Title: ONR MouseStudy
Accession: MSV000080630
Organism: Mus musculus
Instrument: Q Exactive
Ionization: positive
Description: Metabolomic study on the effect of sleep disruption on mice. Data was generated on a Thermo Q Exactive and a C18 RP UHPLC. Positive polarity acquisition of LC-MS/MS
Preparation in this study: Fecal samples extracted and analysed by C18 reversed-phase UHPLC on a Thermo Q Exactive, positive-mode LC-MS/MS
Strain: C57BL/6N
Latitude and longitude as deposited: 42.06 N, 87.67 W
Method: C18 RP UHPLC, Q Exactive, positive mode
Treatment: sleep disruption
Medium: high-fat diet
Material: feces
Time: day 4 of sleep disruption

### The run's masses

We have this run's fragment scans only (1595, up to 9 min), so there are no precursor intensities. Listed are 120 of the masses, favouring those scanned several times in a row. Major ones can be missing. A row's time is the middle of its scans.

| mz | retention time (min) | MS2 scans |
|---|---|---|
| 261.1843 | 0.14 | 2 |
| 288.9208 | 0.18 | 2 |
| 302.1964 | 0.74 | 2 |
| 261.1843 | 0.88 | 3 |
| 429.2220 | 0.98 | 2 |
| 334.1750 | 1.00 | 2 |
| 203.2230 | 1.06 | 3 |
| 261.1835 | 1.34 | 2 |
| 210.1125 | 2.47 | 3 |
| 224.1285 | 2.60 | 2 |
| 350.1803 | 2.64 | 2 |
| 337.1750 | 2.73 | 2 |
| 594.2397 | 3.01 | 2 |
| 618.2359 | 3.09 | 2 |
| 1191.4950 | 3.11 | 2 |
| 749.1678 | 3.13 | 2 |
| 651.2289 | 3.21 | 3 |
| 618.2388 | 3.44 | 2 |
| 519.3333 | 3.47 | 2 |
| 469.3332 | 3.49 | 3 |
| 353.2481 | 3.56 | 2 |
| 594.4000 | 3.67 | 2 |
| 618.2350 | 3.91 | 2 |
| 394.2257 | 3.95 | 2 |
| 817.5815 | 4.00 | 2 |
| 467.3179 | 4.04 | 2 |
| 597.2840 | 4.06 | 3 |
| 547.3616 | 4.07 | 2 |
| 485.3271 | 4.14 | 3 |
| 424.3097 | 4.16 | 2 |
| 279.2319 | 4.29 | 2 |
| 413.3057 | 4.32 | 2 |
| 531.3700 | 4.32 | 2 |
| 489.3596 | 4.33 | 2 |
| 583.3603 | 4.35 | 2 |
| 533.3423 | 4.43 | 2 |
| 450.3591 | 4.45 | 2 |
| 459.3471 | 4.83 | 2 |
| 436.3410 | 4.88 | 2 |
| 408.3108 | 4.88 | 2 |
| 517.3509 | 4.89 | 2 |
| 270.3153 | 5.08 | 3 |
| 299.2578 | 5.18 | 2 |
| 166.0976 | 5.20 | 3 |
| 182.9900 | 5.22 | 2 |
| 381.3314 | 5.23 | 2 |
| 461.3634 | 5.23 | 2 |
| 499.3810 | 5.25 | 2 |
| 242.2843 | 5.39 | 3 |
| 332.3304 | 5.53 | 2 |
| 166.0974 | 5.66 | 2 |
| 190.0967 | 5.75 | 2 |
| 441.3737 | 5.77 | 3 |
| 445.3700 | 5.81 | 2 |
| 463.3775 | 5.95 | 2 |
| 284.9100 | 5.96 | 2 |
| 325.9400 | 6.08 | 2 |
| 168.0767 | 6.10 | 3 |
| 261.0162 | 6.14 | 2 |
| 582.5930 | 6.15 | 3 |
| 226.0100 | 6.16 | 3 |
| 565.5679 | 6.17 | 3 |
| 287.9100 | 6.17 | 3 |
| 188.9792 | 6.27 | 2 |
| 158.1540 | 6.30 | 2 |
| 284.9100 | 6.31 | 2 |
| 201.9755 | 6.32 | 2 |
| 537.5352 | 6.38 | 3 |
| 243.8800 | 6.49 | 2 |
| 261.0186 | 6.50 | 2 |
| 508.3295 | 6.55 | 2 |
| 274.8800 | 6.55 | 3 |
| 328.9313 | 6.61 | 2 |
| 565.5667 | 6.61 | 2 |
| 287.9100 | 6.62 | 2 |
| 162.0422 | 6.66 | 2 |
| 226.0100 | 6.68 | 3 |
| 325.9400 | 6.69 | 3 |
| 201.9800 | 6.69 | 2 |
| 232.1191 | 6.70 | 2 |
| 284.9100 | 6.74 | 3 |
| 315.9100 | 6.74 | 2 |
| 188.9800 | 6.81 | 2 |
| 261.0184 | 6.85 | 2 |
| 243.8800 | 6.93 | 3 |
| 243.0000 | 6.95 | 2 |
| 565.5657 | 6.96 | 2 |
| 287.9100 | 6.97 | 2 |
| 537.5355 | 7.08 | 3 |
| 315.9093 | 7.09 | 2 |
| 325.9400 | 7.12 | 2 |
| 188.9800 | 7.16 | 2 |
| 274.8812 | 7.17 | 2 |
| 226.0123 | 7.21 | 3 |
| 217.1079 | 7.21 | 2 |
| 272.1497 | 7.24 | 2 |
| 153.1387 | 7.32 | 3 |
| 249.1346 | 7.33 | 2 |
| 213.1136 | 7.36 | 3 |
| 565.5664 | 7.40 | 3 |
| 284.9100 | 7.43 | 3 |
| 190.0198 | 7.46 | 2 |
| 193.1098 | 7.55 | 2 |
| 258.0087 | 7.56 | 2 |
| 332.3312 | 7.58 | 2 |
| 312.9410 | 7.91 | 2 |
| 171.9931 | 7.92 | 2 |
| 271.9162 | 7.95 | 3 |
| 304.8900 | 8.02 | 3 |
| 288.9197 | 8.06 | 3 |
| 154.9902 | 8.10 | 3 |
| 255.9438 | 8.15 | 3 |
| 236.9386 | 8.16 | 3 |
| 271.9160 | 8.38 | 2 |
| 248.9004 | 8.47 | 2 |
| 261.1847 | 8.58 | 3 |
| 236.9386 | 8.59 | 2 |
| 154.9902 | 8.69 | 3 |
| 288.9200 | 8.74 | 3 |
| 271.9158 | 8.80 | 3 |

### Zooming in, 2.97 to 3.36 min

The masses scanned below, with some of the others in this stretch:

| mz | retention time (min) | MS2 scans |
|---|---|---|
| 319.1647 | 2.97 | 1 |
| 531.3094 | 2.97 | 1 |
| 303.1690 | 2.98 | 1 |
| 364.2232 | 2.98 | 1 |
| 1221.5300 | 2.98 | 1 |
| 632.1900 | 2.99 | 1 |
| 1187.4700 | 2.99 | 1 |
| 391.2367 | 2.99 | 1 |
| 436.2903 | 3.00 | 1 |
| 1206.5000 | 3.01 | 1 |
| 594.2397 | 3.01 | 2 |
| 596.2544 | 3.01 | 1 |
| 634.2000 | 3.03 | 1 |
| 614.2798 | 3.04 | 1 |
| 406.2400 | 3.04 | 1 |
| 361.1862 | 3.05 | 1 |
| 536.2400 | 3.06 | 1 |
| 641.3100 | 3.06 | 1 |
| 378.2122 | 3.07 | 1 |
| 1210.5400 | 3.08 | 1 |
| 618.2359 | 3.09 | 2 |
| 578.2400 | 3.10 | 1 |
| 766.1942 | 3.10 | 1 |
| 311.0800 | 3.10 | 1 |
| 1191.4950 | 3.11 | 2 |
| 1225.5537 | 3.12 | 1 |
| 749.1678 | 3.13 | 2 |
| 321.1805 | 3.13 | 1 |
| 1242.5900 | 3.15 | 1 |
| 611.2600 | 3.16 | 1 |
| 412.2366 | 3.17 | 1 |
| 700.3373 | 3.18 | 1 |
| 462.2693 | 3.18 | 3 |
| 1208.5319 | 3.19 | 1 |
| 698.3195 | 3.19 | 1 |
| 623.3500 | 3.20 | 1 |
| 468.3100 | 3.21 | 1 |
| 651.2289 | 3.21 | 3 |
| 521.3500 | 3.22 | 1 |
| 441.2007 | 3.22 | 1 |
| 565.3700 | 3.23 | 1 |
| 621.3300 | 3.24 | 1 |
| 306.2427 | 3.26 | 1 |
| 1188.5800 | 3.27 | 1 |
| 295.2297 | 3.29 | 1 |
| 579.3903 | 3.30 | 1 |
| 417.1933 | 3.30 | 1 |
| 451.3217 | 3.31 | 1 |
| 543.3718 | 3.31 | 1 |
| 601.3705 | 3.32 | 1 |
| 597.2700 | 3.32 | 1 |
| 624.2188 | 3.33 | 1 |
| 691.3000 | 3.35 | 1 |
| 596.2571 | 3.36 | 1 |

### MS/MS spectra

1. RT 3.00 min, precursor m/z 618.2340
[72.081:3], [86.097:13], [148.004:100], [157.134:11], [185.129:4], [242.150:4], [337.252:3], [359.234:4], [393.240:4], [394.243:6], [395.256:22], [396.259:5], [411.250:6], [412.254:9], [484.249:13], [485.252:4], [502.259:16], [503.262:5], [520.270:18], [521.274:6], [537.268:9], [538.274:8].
Tentatively 3-Sulfocholyltaurine, CC(CCC(=O)NCCS(=O)(=O)O)C1CCC2C3C(O)CC4CC(OS(=O)(=O)O)CCC4(C)C3CC(O)C12C or a related isomer (C26H45NO10S2, [M+Na]+). (p = 0.51). Likely class: Steroids and steroid derivatives.
Fragment ions: 537.268 = C26H42NaO10+ (H3NS2 lost); 520.270 = C26H43NNaO6S+ (H2O4S lost); 86.097 = C5H12N+
Structure candidates for C26H45NO10S2 [M+Na]+, most likely first: 3-Sulfocholyltaurine, CC(CCC(=O)NCCS(=O)(=O)O)C1CCC2C3C(O)CC4CC(OS(=O)(=O)O)CCC4(C)C3CC(O)C12C (13%); CC(CCC(=O)NCCS(=O)(=O)O)C1CCC2C3C(OS(=O)(=O)O)CC4CC(O)CCC4(C)C3CC(O)C12C (9%); CC(CCC(=O)NCCS(=O)(=O)O)C1CCC2C3C(OS(=O)(=O)O)C(O)C4CC(O)CCC4(C)C3CCC12C (7%); none of these (71%)

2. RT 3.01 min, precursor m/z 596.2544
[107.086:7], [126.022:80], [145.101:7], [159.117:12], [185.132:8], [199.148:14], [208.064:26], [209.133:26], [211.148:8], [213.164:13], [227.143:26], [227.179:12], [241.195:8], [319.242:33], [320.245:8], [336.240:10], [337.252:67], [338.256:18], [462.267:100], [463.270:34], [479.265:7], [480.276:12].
Elutes with scan 1, and together they fit one molecule, C26H45NO10S2, as [M+Na]+ there and [M+H]+ here. Tentatively 3-Sulfocholyltaurine, CC(CCC(=O)NCCS(=O)(=O)O)C1CCC2C3C(O)CC4CC(OS(=O)(=O)O)CCC4(C)C3CC(O)C12C or a related isomer (C26H45NO10S2, [M+H]+). (p = 0.52).
Fragment ions: 337.252 = C24H33O+; 319.242 = C24H31+; 241.195 = C18H25+; 227.179 = C17H23+; 227.143 = C16H19O+; 213.164 = C16H21+; 211.148 = C16H19+; 209.133 = C16H17+; 208.064 = C7H14NO4S+; 199.148 = C15H19+; 185.132 = C14H17+; 159.117 = C12H15+; 145.101 = C11H13+; 126.022 = C2H8NO3S+; 107.086 = C8H11+
Structure candidates for C26H45NO10S2 [M+H]+, most likely first: 3-Sulfocholyltaurine, CC(CCC(=O)NCCS(=O)(=O)O)C1CCC2C3C(O)CC4CC(OS(=O)(=O)O)CCC4(C)C3CC(O)C12C (40%); CC(CCC(=O)NCCS(=O)(=O)O)C1CCC2C3C(OS(=O)(=O)O)CC4CC(O)CCC4(C)C3CC(O)C12C (13%); CC(CCC(=O)NCCS(=O)(=O)O)C1CCC2C3C(OS(=O)(=O)O)C(O)C4CC(O)CCC4(C)C3CCC12C (6%); none of these (41%)

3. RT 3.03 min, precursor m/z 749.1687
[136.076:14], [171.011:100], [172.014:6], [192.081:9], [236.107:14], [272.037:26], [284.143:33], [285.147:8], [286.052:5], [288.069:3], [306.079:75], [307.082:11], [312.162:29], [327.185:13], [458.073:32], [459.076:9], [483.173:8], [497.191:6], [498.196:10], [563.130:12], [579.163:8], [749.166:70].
C37H36N2O9S3, seen as [M+H]+. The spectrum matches Acid Blue 9, CCN(Cc1cccc(S(=O)(=O)[O-])c1)c1ccc(C(=C2C=CC(=[N+](CC)Cc3cccc(S(=O)(=O)O)c3)C=C2)c2ccccc2S(=O)(=O)O)cc1 (MSI level 2).
Fragment ions: 749.166 = precursor; 306.079 = C15H16NO4S+; 284.143 = C21H18N+; 272.037 = C14H10NO3S+; 236.107 = C16H14NO+; 192.081 = C14H10N+; 171.011 = C7H7O3S+; 136.076 = C8H10NO+

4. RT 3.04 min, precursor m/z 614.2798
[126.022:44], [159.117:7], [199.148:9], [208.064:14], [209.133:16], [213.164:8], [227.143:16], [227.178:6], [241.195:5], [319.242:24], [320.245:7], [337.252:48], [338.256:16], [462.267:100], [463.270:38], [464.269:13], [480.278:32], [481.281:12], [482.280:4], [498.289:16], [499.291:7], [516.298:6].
Tentatively 3-Sulfocholyltaurine, CC(CCC(=O)NCCS(=O)(=O)O)C1CCC2C3C(O)CC4CC(OS(=O)(=O)O)CCC4(C)C3CC(O)C12C or a related isomer (C26H45NO10S2, [M+NH4]+). (p = 0.52) Likely class: Steroids and steroid derivatives. The selected precursor is its M+1 isotope peak.

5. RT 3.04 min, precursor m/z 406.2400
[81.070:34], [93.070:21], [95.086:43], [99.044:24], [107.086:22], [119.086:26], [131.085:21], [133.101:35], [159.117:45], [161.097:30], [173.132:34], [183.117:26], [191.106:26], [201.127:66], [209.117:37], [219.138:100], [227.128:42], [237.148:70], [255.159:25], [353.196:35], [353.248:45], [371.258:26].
Candidate ion formulas, none certain: C19H36NO8+, score 0.08. By mass alone: 173.132 C13H17+, 159.117 C12H15+, 133.101 C10H13+, 131.085 C10H11+, 119.086 C9H11+, 107.086 C8H11+, 95.086 C7H11+, 93.070 C7H9+, 81.070 C6H9+.

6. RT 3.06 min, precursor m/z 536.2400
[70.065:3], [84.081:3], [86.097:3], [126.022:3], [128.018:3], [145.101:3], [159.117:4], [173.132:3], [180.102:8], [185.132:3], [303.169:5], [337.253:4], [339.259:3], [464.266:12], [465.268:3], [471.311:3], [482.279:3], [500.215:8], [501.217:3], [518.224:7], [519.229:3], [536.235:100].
By mass alone: 159.117 C12H15+, 86.097 C5H12N+, 84.081 C5H10N+, 70.065 C4H8N+.

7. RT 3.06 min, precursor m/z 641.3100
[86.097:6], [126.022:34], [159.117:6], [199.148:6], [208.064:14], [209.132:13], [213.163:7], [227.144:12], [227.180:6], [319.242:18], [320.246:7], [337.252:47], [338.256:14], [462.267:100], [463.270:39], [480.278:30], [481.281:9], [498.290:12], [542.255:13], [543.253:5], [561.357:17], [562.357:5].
Mass differences fit SO3 to 561.357. By mass alone: 159.117 C12H15+, 86.097 C5H12N+.

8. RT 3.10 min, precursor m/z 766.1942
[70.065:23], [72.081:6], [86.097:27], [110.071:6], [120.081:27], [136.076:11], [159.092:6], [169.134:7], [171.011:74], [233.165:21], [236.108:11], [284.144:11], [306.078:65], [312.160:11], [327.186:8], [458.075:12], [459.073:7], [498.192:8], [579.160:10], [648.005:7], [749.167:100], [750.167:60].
Comes out with scan 3, and together they fit one molecule, C37H36N2O9S3, as [M+H]+ there and [M+NH4]+ here. Tentatively Acid Blue 9, CCN(Cc1cccc(S(=O)(=O)O)c1)c1ccc(C(=C2C=CC(=[N+](CC)Cc3cccc(S(=O)(=O)[O-])c3)C=C2)c2ccccc2S(=O)(=O)O)cc1 (C37H36N2O9S3, [M+NH4]+). This scan alone may not settle the call. (p = 0.64).
Fragment ions: 750.167 = C36H36N3O9S3+ (CH4 lost); 749.167 = C37H37N2O9S3+ (NH3 lost); 233.165 = C14H21N2O+; 171.011 = C7H7O3S+; 169.134 = C9H17N2O+; 159.092 = C10H11N2+; 136.076 = C8H10NO+; 120.081 = C8H10N+; 110.071 = C5H8N3+; 86.097 = C5H12N+; 72.081 = C4H10N+; 70.065 = C4H8N+
Structure candidates for C37H36N2O9S3 [M+NH4]+, most likely first: Acid Blue 9, CCN(Cc1cccc(S(=O)(=O)O)c1)c1ccc(C(=C2C=CC(=[N+](CC)Cc3cccc(S(=O)(=O)[O-])c3)C=C2)c2ccccc2S(=O)(=O)O)cc1 (64%); CCN(Cc1ccccc1S(=O)(=O)O)c1ccc(C(=C2C=CC(=[N+](CC)Cc3ccccc3S(=O)(=O)O)C=C2)c2ccccc2S(=O)(=O)[O-])cc1 (3%); C.I. Acid Green 5, CCN(Cc1cccc(S(=O)(=O)O)c1)c1ccc(C(=C2C=CC(=[N+](CC)Cc3cccc(S(=O)(=O)[O-])c3)C=C2)c2ccc(S(=O)(=O)O)cc2)cc1 (3%); none of these (30%)

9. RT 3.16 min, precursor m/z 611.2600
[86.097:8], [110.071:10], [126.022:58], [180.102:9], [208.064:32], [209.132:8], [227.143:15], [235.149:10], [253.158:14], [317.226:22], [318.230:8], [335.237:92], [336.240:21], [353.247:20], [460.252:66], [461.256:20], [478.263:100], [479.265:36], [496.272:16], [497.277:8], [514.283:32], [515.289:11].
Ion C26H47N2O10S2+, likely [M+NH4]+ of C26H43NO10S2; structure open. (p = 0.83). Likely class: Steroids and steroid derivatives.
Fragment ions: 514.283 = C26H44NO7S+ (H3NO3S lost); 227.143 = C16H19O+; 208.064 = C7H14NO4S+; 180.102 = C10H14NO2+; 126.022 = C2H8NO3S+; 86.097 = C5H12N+

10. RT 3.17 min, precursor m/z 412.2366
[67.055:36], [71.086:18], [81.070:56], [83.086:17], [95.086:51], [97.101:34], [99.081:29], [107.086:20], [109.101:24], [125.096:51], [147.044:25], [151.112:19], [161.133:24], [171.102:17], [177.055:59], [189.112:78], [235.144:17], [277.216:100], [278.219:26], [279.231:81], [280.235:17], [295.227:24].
Ion C18H38NO7S+, likely [M+NH4]+ of C18H34O7S; structure open. (p = 0.84).
Fragment ions: 189.112 = C9H17O4+; 177.055 = C10H9O3+; 171.102 = C9H15O3+; 161.133 = C12H17+; 151.112 = C10H15O+; 147.044 = C9H7O2+; 125.096 = C8H13O+; 109.101 = C8H13+; 107.086 = C8H11+; 99.081 = C6H11O+; 97.101 = C7H13+; 95.086 = C7H11+; 83.086 = C6H11+; 81.070 = C6H9+; 71.086 = C5H11+; 67.055 = C5H7+

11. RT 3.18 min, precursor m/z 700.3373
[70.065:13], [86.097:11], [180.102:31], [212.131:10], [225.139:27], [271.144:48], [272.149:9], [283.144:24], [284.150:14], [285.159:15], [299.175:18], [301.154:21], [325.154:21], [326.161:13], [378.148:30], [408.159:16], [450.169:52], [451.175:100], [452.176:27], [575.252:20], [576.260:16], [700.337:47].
By mass alone: 86.097 C5H12N+, 70.065 C4H8N+.

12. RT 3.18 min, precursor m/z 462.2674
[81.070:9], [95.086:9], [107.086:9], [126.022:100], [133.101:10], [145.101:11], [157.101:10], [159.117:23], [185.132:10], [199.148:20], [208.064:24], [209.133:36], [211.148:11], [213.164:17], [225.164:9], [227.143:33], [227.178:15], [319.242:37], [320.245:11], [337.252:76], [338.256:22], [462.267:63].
Tentative composition C26H40NO4S+. (p = 0.64).
Fragment ions: 462.267 = precursor; 337.252 = C24H33O+ (C2H7NO3S lost); 319.242 = C24H31+; 227.178 = C17H23+; 227.143 = C16H19O+; 225.164 = C17H21+; 213.164 = C16H21+; 211.148 = C16H19+; 209.133 = C16H17+; 208.064 = C7H14NO4S+; 199.148 = C15H19+; 185.132 = C14H17+; 159.117 = C12H15+; 157.101 = C12H13+; 145.101 = C11H13+; 133.101 = C10H13+; 126.022 = C2H8NO3S+; 107.086 = C8H11+; 95.086 = C7H11+; 81.070 = C6H9+

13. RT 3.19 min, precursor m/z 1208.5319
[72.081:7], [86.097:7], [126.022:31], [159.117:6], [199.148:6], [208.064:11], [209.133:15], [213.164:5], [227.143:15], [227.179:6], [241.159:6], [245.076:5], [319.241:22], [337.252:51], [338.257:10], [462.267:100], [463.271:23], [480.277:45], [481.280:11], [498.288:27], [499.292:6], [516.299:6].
By mass alone: 159.117 C12H15+, 86.097 C5H12N+, 72.081 C4H10N+.

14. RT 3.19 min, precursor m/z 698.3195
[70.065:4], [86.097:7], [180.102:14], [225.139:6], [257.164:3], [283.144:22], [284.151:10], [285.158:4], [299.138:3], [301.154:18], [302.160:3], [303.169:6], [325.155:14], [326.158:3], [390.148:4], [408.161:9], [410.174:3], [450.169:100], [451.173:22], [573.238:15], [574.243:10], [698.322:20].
Ion C35H48N5O8S+, likely [M+H]+ of C35H47N5O8S; structure open. (p = 0.85). Likely class: Tetrapyrroles and derivatives.
Fragment ions: 698.322 = precursor; 180.102 = C10H14NO2+; 86.097 = C5H12N+

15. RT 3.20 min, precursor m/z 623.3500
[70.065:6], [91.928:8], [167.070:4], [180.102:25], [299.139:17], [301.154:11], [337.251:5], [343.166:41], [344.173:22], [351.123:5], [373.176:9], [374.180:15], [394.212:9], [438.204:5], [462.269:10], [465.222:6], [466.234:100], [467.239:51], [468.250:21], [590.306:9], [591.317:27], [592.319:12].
Tentative composition C34H47N4O7+. (p = 0.66).
Fragment ions: 591.317 = C33H43N4O6+ (CH4O lost); 467.239 = C28H35O6+ (C6H12N4O lost); 466.234 = C26H32N3O5+ (C8H15NO2 lost); 438.204 = C24H28N3O5+ (C10H19NO2 lost); 394.212 = C23H28N3O3+; 373.176 = C20H25N2O5+; 351.123 = C21H19O5+; 343.166 = C19H23N2O4+; 301.154 = C17H21N2O3+; 299.139 = C17H19N2O3+; 180.102 = C10H14NO2+; 167.070 = C9H11O3+; 70.065 = C4H8N+

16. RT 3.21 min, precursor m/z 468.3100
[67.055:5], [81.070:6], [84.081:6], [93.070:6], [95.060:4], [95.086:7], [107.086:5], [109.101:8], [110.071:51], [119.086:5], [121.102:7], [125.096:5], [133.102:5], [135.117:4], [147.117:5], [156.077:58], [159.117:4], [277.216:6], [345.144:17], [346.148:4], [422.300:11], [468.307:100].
Ion C24H42N3O6+, likely [M+H]+ of C24H41N3O6; structure open. (p = 0.90).
Fragment ions: 468.307 = precursor; 422.300 = C23H40N3O4+ (CH2O2 lost); 277.216 = C18H29O2+ (C6H13N3O4 lost); 159.117 = C12H15+; 156.077 = C6H10N3O2+; 147.117 = C11H15+; 135.117 = C10H15+; 133.102 = C10H13+; 125.096 = C8H13O+; 121.102 = C9H13+; 119.086 = C9H11+; 110.071 = C5H8N3+; 109.101 = C8H13+; 107.086 = C8H11+; 95.086 = C7H11+; 95.060 = C5H7N2+; 93.070 = C7H9+; 84.081 = C5H10N+; 81.070 = C6H9+; 67.055 = C5H7+

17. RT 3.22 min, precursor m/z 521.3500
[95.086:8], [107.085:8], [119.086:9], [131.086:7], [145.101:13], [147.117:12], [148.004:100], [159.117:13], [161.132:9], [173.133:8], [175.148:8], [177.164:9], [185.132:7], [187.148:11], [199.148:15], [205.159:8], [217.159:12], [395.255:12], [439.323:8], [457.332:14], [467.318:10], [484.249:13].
Ion formula C30H49O7+; adduct and structure open. Much of the strong signal is not assigned to this ion.

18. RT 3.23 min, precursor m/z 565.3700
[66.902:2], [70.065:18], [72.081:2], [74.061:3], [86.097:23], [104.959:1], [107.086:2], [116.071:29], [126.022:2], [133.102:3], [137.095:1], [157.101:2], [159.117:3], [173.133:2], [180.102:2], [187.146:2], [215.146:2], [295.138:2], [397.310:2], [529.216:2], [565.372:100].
By mass alone: 173.133 C13H17+, 159.117 C12H15+, 133.102 C10H13+, 116.071 C5H10NO2+, 107.086 C8H11+, 86.097 C5H12N+, 74.061 C3H8NO+, 72.081 C4H10N+, 70.065 C4H8N+.

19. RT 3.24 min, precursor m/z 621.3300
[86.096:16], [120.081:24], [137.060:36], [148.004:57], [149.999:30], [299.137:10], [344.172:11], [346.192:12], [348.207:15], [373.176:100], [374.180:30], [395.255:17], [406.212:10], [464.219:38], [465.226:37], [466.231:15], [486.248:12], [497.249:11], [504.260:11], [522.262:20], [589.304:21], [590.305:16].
Tentative composition C34H45N4O7+. (p = 0.61).
Fragment ions: 589.304 = C33H41N4O6+ (CH4O lost); 522.262 = C29H36N3O6+ (C5H9NO lost); 486.248 = C27H36NO7+ (C7H9N3 lost); 465.226 = C28H33O6+ (C6H12N4O lost); 406.212 = C24H28N3O3+; 373.176 = C20H25N2O5+; 348.207 = C22H26N3O+; 346.192 = C22H24N3O+; 344.172 = C16H26NO7+; 137.060 = C8H9O2+; 120.081 = C8H10N+; 86.096 = C5H12N+
Structure candidates for C34H44N4O7 [M+H]+, most likely first: CCC1=C(C)C(Cc2[nH]c(C=C3N=C(C=C4NC(=O)C(C)C4C(C)OC)C(C)=C3CCC(=O)O)c(CCC(=O)O)c2C)NC1=O (in silico) (12%); none of these (88%)

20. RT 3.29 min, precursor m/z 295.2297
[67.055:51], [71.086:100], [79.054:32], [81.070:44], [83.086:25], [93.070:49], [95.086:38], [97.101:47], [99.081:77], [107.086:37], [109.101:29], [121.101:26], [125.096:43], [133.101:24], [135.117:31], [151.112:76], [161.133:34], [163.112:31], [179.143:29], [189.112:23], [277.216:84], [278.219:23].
Tentative composition C18H31O3+. (p = 0.80).
Fragment ions: 277.216 = C18H29O2+ (H2O lost); 179.143 = C12H19O+ (C6H12O2 lost); 163.112 = C11H15O+ (C7H16O2 lost); 161.133 = C12H17+ (C6H14O3 lost); 151.112 = C10H15O+ (C8H16O2 lost); 135.117 = C10H15+ (C8H16O3 lost); 133.101 = C10H13+ (C8H18O3 lost); 125.096 = C8H13O+ (C10H18O2 lost); 121.101 = C9H13+ (C9H18O3 lost); 109.101 = C8H13+ (C10H18O3 lost); 107.086 = C8H11+ (C10H20O3 lost); 99.081 = C6H11O+ (C12H20O2 lost); 97.101 = C7H13+ (C11H18O3 lost); 95.086 = C7H11+; 93.070 = C7H9+; 83.086 = C6H11+; 81.070 = C6H9+; 79.054 = C6H7+; 71.086 = C5H11+; 67.055 = C5H7+

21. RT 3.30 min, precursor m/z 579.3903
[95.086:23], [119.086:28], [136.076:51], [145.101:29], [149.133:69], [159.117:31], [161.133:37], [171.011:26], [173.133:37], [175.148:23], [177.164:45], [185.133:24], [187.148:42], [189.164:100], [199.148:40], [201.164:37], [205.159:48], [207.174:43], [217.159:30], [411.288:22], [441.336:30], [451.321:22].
By mass alone: 173.133 C13H17+, 161.133 C12H17+, 159.117 C12H15+, 149.133 C11H17+, 145.101 C11H13+, 119.086 C9H11+, 95.086 C7H11+.

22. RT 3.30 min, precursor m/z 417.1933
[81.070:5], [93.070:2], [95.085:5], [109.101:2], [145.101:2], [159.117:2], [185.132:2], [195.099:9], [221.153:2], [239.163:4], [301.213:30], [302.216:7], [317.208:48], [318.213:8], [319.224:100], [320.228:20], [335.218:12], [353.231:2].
Tentative composition C18H34NaO7S+. (p = 0.66).
Fragment ions: 335.218 = C18H32NaO4+ (H2O3S lost); 319.224 = C18H32NaO3+ (H2O4S lost); 195.099 = C9H16NaO3+; 95.085 = C7H11+; 81.070 = C6H9+
Structure candidates for C18H34O7S [M+Na]+, most likely first: 8-(3-octyloxiran-2-yl)-8-sulfooctaneperoxoic acid, CCCCCCCCC1OC1C(CCCCCCC(=O)OO)S(=O)(=O)O (8%); 9-(3-heptyloxiran-2-yl)-9-sulfononaneperoxoic acid, CCCCCCCC1OC1C(CCCCCCCC(=O)OO)S(=O)(=O)O (7%); 10-hydroxy-11-(3-pentyloxiran-2-yl)-9-sulfoundecanoic acid, CCCCCC1OC1CC(O)C(CCCCCCCC(=O)O)S(=O)(=O)O (6%); none of these (79%)

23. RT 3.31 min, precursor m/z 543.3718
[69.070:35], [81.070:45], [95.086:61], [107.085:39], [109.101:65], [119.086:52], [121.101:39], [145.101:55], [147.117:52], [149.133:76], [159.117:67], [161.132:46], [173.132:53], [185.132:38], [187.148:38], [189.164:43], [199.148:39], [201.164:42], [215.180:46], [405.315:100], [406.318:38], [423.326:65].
By mass alone: 173.132 C13H17+, 161.132 C12H17+, 159.117 C12H15+, 149.133 C11H17+, 147.117 C11H15+, 145.101 C11H13+, 121.101 C9H13+, 119.086 C9H11+, 109.101 C8H13+, 107.085 C8H11+, 95.086 C7H11+, 81.070 C6H9+, 69.070 C5H9+.

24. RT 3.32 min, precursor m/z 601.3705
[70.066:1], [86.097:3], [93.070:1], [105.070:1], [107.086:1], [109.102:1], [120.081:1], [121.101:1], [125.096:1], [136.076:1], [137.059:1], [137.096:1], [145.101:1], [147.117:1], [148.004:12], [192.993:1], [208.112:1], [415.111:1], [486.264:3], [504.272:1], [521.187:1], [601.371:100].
By mass alone: 147.117 C11H15+, 145.101 C11H13+, 121.101 C9H13+, 120.081 C8H10N+, 109.102 C8H13+, 107.086 C8H11+, 105.070 C8H9+, 93.070 C7H9+, 86.097 C5H12N+, 70.066 C4H8N+.

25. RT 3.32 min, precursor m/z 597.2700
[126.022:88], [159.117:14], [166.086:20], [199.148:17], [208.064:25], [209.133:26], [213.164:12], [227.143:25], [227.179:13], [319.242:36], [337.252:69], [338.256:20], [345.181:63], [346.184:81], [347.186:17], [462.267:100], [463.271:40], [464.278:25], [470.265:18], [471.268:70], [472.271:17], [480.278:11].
By mass alone: 159.117 C12H15+.

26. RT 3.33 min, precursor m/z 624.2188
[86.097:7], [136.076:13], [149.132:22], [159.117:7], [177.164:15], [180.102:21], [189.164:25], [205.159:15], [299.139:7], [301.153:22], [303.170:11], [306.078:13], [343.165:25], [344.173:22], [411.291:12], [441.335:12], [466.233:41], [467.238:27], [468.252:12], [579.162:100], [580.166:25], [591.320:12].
Mass differences fit C2H7N to 579.162. By mass alone: 159.117 C12H15+, 149.132 C11H17+, 86.097 C5H12N+.

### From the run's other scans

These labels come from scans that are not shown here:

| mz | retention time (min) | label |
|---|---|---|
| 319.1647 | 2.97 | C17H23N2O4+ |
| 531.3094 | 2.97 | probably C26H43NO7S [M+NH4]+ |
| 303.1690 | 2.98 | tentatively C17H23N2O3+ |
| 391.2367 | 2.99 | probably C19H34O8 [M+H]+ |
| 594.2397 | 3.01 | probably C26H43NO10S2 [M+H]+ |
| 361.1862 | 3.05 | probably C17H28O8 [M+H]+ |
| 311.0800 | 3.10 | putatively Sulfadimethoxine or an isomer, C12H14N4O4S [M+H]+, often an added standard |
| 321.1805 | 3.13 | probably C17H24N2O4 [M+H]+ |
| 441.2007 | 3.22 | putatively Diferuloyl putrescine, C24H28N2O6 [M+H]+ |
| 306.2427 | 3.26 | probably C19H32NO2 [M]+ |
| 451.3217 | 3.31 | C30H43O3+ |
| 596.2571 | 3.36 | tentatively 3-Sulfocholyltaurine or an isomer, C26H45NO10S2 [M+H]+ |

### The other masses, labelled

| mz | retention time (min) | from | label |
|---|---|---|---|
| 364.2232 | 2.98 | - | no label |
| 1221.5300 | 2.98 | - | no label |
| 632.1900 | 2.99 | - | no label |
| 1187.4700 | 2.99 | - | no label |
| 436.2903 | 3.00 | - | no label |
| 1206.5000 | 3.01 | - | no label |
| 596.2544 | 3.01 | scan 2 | tentatively 3-Sulfocholyltaurine or an isomer, C26H45NO10S2 [M+H]+ |
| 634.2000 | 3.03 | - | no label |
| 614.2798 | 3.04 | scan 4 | perhaps an isotope peak of C26H49N2O10S2+ |
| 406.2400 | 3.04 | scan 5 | no label |
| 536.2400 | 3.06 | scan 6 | no label |
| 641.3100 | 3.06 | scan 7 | no label |
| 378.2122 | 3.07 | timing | probably [M+NH4]+ of the molecule that gives 361.1862 (C17H28O8) |
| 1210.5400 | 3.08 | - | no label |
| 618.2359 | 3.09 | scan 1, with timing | probably [M+Na]+ of the molecule that gives 596.2544 (tentatively 3-Sulfocholyltaurine or an isomer) |
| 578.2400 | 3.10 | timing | probably [M+H-H2O]+ of the molecule that gives 596.2544 (tentatively 3-Sulfocholyltaurine or an isomer) |
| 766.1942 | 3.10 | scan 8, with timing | probably [M+NH4]+ of the molecule that gives 749.1678 (putatively Acid Blue 9), usually a lab contaminant |
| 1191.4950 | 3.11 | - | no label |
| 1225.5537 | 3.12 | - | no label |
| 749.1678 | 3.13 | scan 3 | putatively Acid Blue 9, C37H36N2O9S3 [M+H]+, usually a lab contaminant |
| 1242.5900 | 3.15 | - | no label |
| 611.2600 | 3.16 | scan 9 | probably C26H43NO10S2 [M+NH4]+ |
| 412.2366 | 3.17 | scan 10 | probably C18H34O7S [M+NH4]+ |
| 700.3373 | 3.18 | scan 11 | no label |
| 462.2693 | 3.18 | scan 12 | tentatively C26H40NO4S+ |
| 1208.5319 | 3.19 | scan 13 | no label |
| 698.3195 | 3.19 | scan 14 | probably C35H47N5O8S [M+H]+ |
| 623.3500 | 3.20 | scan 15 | tentatively C34H47N4O7+ |
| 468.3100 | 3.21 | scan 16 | probably C24H41N3O6 [M+H]+ |
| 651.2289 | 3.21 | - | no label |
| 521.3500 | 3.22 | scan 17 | probably C30H49O7+ (the spectrum may be mixed) |
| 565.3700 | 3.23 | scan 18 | no label |
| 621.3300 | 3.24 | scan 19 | tentatively C34H45N4O7+ |
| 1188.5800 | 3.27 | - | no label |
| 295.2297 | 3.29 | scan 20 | tentatively C18H31O3+ |
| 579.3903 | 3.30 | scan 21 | no label |
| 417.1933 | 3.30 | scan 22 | tentatively C18H34NaO7S+ |
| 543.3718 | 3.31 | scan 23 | no label |
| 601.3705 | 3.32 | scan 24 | no label |
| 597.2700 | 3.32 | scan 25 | no label |
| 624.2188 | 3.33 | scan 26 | no label |
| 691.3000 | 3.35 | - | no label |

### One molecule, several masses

- At 3.01 min, 3 masses probably come from one molecule, tentatively 3-Sulfocholyltaurine or an isomer (C26H45NO10S2): 596.2544 [M+H]+, 618.2359 [M+Na]+ and 578.2400 [M+H-H2O]+.
- At 3.05 min, 2 masses probably come from one molecule, C17H28O8: 361.1862 [M+H]+ and 378.2122 [M+NH4]+.
- At 3.13 min, 2 masses probably come from one molecule, putatively Acid Blue 9 (C37H36N2O9S3), usually a lab contaminant: 749.1678 [M+H]+ and 766.1942 [M+NH4]+.